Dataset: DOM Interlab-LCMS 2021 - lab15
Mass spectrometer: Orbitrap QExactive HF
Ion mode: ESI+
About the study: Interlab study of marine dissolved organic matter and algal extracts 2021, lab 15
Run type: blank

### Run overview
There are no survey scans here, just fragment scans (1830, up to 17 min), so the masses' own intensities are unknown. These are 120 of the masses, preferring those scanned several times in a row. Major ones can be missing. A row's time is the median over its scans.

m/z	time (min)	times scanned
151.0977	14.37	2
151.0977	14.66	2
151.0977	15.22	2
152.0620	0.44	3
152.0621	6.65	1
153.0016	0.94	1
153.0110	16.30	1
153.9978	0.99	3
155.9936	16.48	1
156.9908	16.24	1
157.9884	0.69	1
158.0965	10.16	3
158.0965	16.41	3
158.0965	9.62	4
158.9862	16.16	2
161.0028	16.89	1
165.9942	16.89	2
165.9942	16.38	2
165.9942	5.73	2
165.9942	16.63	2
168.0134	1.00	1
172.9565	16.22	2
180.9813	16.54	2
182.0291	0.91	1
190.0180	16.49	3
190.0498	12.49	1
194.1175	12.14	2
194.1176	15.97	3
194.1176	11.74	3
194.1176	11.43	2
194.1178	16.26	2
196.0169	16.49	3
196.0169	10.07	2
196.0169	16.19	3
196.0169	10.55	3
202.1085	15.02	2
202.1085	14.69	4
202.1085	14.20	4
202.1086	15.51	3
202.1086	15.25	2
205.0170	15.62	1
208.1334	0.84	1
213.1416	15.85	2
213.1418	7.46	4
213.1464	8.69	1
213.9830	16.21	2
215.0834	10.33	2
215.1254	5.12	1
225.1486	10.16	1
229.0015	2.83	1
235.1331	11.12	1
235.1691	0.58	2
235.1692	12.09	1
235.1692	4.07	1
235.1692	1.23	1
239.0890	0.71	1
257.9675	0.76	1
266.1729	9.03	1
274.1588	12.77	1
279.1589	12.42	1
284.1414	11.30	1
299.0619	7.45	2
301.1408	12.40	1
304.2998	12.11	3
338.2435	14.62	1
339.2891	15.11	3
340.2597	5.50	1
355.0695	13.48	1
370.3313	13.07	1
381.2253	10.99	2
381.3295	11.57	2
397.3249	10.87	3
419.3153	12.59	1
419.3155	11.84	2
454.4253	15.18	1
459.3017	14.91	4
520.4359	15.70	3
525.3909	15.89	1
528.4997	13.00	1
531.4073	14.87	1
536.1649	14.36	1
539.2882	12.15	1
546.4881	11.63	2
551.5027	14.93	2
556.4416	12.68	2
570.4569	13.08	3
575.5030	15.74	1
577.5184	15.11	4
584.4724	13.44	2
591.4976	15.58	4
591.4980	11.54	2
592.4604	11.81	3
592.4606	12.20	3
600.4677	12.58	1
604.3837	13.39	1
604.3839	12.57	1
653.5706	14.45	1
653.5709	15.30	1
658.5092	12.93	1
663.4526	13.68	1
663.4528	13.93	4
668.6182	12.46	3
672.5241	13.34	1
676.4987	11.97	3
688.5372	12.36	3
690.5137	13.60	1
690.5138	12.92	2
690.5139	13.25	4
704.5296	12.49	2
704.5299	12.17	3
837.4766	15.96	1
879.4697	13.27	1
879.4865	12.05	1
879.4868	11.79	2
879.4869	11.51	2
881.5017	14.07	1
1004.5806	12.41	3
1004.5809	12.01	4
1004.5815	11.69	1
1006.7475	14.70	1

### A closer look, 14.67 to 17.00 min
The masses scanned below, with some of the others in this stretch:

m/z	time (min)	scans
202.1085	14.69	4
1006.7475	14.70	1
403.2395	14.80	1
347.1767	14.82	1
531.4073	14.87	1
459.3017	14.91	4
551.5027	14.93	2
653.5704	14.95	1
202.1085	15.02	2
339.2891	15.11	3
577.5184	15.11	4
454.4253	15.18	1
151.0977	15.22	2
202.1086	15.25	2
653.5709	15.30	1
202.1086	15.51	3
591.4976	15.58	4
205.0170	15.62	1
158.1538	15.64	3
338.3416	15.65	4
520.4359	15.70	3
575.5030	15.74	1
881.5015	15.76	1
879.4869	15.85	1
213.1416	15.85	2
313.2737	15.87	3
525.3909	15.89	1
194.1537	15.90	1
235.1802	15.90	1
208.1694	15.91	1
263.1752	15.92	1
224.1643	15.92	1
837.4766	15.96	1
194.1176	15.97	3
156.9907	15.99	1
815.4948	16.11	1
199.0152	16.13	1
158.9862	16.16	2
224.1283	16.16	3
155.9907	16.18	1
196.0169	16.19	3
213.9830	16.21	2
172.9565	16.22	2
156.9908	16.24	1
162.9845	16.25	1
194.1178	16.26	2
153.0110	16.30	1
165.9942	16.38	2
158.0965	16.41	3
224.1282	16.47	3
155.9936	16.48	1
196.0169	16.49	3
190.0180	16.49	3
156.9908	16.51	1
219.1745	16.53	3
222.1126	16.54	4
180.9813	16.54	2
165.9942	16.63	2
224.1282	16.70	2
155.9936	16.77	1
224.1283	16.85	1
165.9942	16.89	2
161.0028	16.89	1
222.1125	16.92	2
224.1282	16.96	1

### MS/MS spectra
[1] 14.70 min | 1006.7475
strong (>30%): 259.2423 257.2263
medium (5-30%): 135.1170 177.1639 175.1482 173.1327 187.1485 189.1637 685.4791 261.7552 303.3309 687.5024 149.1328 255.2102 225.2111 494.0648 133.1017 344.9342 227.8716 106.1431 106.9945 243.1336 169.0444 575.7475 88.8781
Fragments with one fitting formula: 173.1327 C13H17+, 149.1328 C11H17+, 135.1170 C10H15+, 133.1017 C10H13+. No formula scored well. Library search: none.

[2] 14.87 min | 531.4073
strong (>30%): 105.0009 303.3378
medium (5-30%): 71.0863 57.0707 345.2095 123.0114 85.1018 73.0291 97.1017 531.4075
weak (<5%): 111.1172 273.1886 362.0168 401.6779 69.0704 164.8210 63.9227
[M+H]+ of C30H58O5S; probably CCCCCCCCCCCCOC(=O)CCSCCC(=O)OCCCCCCC(O)CCCCC or a near isomer. Confidence 0.84. Likely class: Carboxylic acids and derivatives.

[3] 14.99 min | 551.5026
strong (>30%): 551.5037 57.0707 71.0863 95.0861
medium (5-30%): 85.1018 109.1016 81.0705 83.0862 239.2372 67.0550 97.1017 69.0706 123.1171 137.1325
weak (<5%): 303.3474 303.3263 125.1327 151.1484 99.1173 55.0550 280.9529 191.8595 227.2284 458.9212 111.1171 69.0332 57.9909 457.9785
Ion formula probably C35H67O4+.

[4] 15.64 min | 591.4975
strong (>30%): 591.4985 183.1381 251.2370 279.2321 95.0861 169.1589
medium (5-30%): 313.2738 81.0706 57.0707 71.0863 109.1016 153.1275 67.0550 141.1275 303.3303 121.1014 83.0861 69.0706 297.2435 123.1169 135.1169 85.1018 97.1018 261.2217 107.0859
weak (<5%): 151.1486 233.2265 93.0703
Ion formula probably C37H67O5+.

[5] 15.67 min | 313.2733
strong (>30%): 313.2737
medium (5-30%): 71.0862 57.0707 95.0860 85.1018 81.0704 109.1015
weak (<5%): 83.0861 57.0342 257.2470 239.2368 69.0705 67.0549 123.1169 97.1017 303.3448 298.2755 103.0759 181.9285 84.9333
Assigned product ions: 109.1015 C8H13+, 95.0860 C7H11+, 85.1018 C6H13+, 81.0704 C6H9+, 71.0862 C5H11+, 57.0707 C4H9+. Ion formula C19H37O3+; adduct and structure open. Confidence 1.00. Likely class: Glycerolipids.

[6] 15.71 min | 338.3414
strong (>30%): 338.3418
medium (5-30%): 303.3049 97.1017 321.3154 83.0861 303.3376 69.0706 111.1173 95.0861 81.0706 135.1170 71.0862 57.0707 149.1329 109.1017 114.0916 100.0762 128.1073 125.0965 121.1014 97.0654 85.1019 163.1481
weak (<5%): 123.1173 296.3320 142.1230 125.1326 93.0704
C22H44NO+; most likely C22H43NO as [M+H]+. No structure assigned. Confidence 0.96. Likely class: Fatty Acyls.

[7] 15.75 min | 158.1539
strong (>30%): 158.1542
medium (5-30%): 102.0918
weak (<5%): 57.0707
C9H20NO+; most likely C9H19NO as [M+H]+. No structure assigned. Confidence 0.98.

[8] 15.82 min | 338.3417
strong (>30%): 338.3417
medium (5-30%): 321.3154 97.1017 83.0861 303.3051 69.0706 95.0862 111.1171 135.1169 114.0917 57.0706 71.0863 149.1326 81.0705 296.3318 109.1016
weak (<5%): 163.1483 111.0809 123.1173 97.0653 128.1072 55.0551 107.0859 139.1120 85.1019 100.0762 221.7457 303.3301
Assigned ions: 321.3154 C22H41O+, 97.1017 C7H13+, 83.0861 C6H11+. C22H44NO+; most likely C22H43NO as [M+H]+. No structure assigned. Confidence 0.95. Likely class: Fatty Acyls.

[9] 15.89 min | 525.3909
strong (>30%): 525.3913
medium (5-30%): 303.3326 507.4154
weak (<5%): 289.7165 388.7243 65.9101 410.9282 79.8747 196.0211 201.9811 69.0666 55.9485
Ion formula probably C32H54NaO4+. This ion alone may not settle the call.

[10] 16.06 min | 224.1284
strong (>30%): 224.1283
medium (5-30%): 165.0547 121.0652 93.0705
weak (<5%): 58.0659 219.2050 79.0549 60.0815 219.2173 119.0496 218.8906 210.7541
Assigned product ions: 165.0547 C9H9O3+, 121.0652 C8H9O+, 93.0705 C7H9+, 58.0659 C3H8N+. Ion formula C12H18NO3+; adduct and structure open. Confidence 1.00.

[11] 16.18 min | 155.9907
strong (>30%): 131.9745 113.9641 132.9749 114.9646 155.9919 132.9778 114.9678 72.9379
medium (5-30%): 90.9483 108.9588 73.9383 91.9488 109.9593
Reads as inorganic or metal-containing ion. Confidence 0.80.

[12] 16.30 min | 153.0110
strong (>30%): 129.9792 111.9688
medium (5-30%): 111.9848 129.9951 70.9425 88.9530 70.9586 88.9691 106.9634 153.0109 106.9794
Reads as inorganic or metal-containing ion. Confidence 0.80.

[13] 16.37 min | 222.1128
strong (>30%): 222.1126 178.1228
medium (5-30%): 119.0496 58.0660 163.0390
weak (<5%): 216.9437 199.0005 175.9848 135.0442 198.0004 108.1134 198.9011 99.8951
Ion formula C12H16NO3+; adduct and structure open. Confidence 1.00.

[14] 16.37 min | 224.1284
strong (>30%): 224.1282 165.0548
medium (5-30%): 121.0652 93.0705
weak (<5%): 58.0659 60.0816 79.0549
Assigned product ions: 165.0548 C9H9O3+, 121.0652 C8H9O+, 93.0705 C7H9+, 79.0549 C6H7+, 60.0816 C3H10N+, 58.0659 C3H8N+. Ion formula C12H18NO3+; adduct and structure open. Confidence 1.00.
Possible structures for C12H18NO3 [M]+ (probability): tyrosine betaine, C[N+](C)(C)C(Cc1ccc(O)cc1)C(=O)O, p=10% | C[N+](C)(C)CC(OC(=O)O)c1ccccc1 (in silico), p=5% | none of these, p=85%

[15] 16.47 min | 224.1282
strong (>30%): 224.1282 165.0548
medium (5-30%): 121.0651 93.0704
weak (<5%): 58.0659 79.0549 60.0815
Fragments: 165.0548 C9H9O3+, 121.0651 C8H9O+, 93.0704 C7H9+. Ion formula C12H18NO3+; adduct and structure open. Confidence 1.00.

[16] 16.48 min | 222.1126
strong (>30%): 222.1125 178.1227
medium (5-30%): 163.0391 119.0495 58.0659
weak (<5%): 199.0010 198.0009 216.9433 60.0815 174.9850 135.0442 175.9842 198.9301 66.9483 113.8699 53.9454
Peaks explained: 178.1227 C11H16NO+, 163.0391 C9H7O3+. Ion formula C12H16NO3+; adduct and structure open. Confidence 1.00.

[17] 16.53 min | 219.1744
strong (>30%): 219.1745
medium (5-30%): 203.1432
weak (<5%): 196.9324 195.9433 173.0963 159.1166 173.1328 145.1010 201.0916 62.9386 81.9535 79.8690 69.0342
Fragment formulas: 203.1432 C14H19O+, 173.1328 C13H17+, 159.1166 C12H15+, 145.1010 C11H13+. Ion formula C15H23O+; adduct and structure open. Confidence 0.92.
Possible structures for C15H22O [M+H]+ (probability): 2,2,3,4,5,6,7-heptamethyl-4H-1-benzofuran, CC1=C2OC(C)(C)C(C)=C2C(C)C(C)=C1C, p=8% | CC(C)(O)C1=CC2C3(C)C4CCC(C14)C23C, p=3% | none of these, p=89%

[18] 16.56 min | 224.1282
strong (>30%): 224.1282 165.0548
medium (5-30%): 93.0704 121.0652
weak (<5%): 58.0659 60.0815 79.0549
Assigned product ions: 165.0548 C9H9O3+, 121.0652 C8H9O+, 93.0704 C7H9+. Ion formula C12H18NO3+; adduct and structure open. Confidence 1.00.
Possible structures for C12H18NO3 [M]+ (probability): tyrosine betaine, C[N+](C)(C)C(Cc1ccc(O)cc1)C(=O)O, p=10% | C[N+](C)(C)CC(OC(=O)O)c1ccccc1 (in silico), p=5% | none of these, p=85%

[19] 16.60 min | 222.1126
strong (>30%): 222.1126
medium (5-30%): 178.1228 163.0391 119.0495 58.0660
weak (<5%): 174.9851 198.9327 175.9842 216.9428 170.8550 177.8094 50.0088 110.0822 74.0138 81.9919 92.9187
Ion formula C12H16NO3+; adduct and structure open. Confidence 1.00.

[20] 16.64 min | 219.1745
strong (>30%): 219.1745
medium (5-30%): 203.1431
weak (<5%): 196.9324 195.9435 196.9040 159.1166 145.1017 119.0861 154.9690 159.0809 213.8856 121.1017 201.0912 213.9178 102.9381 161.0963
Ion formula C15H23O+; adduct and structure open. Confidence 0.94.

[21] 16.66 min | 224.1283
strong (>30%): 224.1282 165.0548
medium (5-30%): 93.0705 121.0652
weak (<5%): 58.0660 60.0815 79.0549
Ion formula C12H18NO3+; adduct and structure open. Confidence 1.00.

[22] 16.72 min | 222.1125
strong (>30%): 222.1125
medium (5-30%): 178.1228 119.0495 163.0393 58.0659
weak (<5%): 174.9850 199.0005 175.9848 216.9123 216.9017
Assigned ions: 178.1228 C11H16NO+, 163.0393 C9H7O3+, 119.0495 C8H7O+. Ion formula C12H16NO3+; adduct and structure open. Confidence 1.00.

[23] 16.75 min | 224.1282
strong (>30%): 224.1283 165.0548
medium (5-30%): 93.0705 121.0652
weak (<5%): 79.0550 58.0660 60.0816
Assigned ions: 165.0548 C9H9O3+, 93.0705 C7H9+. Ion formula C12H18NO3+; adduct and structure open. Confidence 1.00.

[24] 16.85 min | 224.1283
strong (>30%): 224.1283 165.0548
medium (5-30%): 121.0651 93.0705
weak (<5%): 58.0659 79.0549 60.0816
Ion formula C12H18NO3+; adduct and structure open. Confidence 1.00.
Possible structures for C12H18NO3 [M]+ (probability): tyrosine betaine, C[N+](C)(C)C(Cc1ccc(O)cc1)C(=O)O, p=10% | C[N+](C)(C)CC(OC(=O)O)c1ccccc1 (in silico), p=5% | none of these, p=85%

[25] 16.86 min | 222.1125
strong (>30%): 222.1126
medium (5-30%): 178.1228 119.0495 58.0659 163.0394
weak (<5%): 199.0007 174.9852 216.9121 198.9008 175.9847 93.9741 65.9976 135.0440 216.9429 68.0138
Peaks explained: 178.1228 C11H16NO+, 163.0394 C9H7O3+, 135.0440 C8H7O2+, 119.0495 C8H7O+, 65.9976 C3NO+, 58.0659 C3H8N+. Ion formula C12H16NO3+; adduct and structure open. Confidence 1.00.

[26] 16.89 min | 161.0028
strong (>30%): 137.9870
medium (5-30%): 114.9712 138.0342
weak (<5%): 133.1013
Reads as inorganic or metal-containing ion. Confidence 0.80.

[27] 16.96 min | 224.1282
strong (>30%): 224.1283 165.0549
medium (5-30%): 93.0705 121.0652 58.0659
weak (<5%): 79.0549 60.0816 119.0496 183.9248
Fragments: 165.0549 C9H9O3+, 121.0652 C8H9O+, 93.0705 C7H9+, 79.0549 C6H7+, 60.0816 C3H10N+, 58.0659 C3H8N+. Ion formula C12H18NO3+; adduct and structure open. Confidence 1.00.
Possible structures for C12H18NO3 [M]+ (probability): tyrosine betaine, C[N+](C)(C)C(Cc1ccc(O)cc1)C(=O)O, p=10% | C[N+](C)(C)CC(OC(=O)O)c1ccccc1 (in silico), p=5% | none of these, p=85%

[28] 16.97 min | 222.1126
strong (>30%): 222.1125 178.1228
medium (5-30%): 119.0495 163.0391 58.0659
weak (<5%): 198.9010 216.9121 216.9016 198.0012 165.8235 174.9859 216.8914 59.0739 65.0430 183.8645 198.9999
Ion formula C12H16NO3+; adduct and structure open. Confidence 1.00.

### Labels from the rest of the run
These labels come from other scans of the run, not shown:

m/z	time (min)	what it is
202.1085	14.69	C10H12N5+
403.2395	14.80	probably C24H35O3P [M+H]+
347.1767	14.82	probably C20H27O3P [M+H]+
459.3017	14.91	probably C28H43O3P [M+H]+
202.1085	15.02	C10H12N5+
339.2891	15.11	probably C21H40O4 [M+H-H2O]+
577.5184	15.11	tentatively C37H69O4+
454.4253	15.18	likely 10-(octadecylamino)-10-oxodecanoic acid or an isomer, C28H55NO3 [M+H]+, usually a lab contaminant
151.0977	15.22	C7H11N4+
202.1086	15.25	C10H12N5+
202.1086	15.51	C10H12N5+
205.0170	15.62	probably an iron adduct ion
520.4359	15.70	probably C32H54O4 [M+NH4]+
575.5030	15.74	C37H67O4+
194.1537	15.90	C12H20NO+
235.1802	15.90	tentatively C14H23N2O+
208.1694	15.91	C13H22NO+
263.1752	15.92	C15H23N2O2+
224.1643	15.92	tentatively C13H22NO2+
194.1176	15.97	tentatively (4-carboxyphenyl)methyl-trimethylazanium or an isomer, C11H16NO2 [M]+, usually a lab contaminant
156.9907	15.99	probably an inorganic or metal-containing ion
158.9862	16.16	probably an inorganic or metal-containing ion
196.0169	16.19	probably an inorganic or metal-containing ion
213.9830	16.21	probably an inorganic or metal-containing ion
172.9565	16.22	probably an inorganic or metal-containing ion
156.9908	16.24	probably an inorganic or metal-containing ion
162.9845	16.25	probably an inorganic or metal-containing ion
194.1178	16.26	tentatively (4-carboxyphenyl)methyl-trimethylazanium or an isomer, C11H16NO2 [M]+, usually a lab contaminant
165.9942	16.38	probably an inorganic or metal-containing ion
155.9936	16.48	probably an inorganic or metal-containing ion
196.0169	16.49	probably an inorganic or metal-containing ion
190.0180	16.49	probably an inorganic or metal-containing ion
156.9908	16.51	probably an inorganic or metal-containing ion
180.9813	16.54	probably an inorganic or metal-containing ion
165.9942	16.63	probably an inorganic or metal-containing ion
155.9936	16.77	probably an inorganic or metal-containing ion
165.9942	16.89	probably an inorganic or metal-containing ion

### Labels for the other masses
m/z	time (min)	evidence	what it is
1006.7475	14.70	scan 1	unassigned
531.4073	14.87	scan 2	likely CCCCCCCCCCCCOC(=O)CCSCCC(=O)OCCCCCCC(O)CCCCC or an isomer, C30H58O5S [M+H]+, usually a lab contaminant
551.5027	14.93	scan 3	tentatively C35H67O4+
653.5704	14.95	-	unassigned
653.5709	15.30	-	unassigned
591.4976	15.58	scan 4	tentatively C37H67O5+
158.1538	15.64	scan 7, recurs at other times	probably C9H19NO [M+H]+ (perhaps background, or a peak's tail)
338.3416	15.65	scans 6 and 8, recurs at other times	probably C22H43NO [M+H]+ (perhaps background, or a peak's tail)
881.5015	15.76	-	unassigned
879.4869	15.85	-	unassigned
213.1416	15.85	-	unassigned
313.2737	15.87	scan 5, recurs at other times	C19H37O3+ (perhaps background, or a peak's tail)
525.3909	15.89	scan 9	tentatively C32H54NaO4+
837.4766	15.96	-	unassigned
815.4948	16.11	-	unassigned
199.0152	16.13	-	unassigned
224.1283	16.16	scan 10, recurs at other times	C12H18NO3+ (perhaps background, or a peak's tail)
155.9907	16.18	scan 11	probably an inorganic or metal-containing ion
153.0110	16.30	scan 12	probably an inorganic or metal-containing ion
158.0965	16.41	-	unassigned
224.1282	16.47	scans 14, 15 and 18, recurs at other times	C12H18NO3+ (perhaps background, or a peak's tail)
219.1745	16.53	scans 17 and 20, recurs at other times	C15H23O+ (perhaps background, or a peak's tail)
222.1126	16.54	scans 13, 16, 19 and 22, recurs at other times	C12H16NO3+ (perhaps background, or a peak's tail)
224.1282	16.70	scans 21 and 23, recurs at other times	C12H18NO3+ (perhaps background, or a peak's tail)
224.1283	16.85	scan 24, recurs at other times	C12H18NO3+ (perhaps background, or a peak's tail)
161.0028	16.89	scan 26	probably an inorganic or metal-containing ion
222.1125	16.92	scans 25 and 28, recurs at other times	C12H16NO3+ (perhaps background, or a peak's tail)
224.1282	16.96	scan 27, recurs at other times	C12H18NO3+ (perhaps background, or a peak's tail)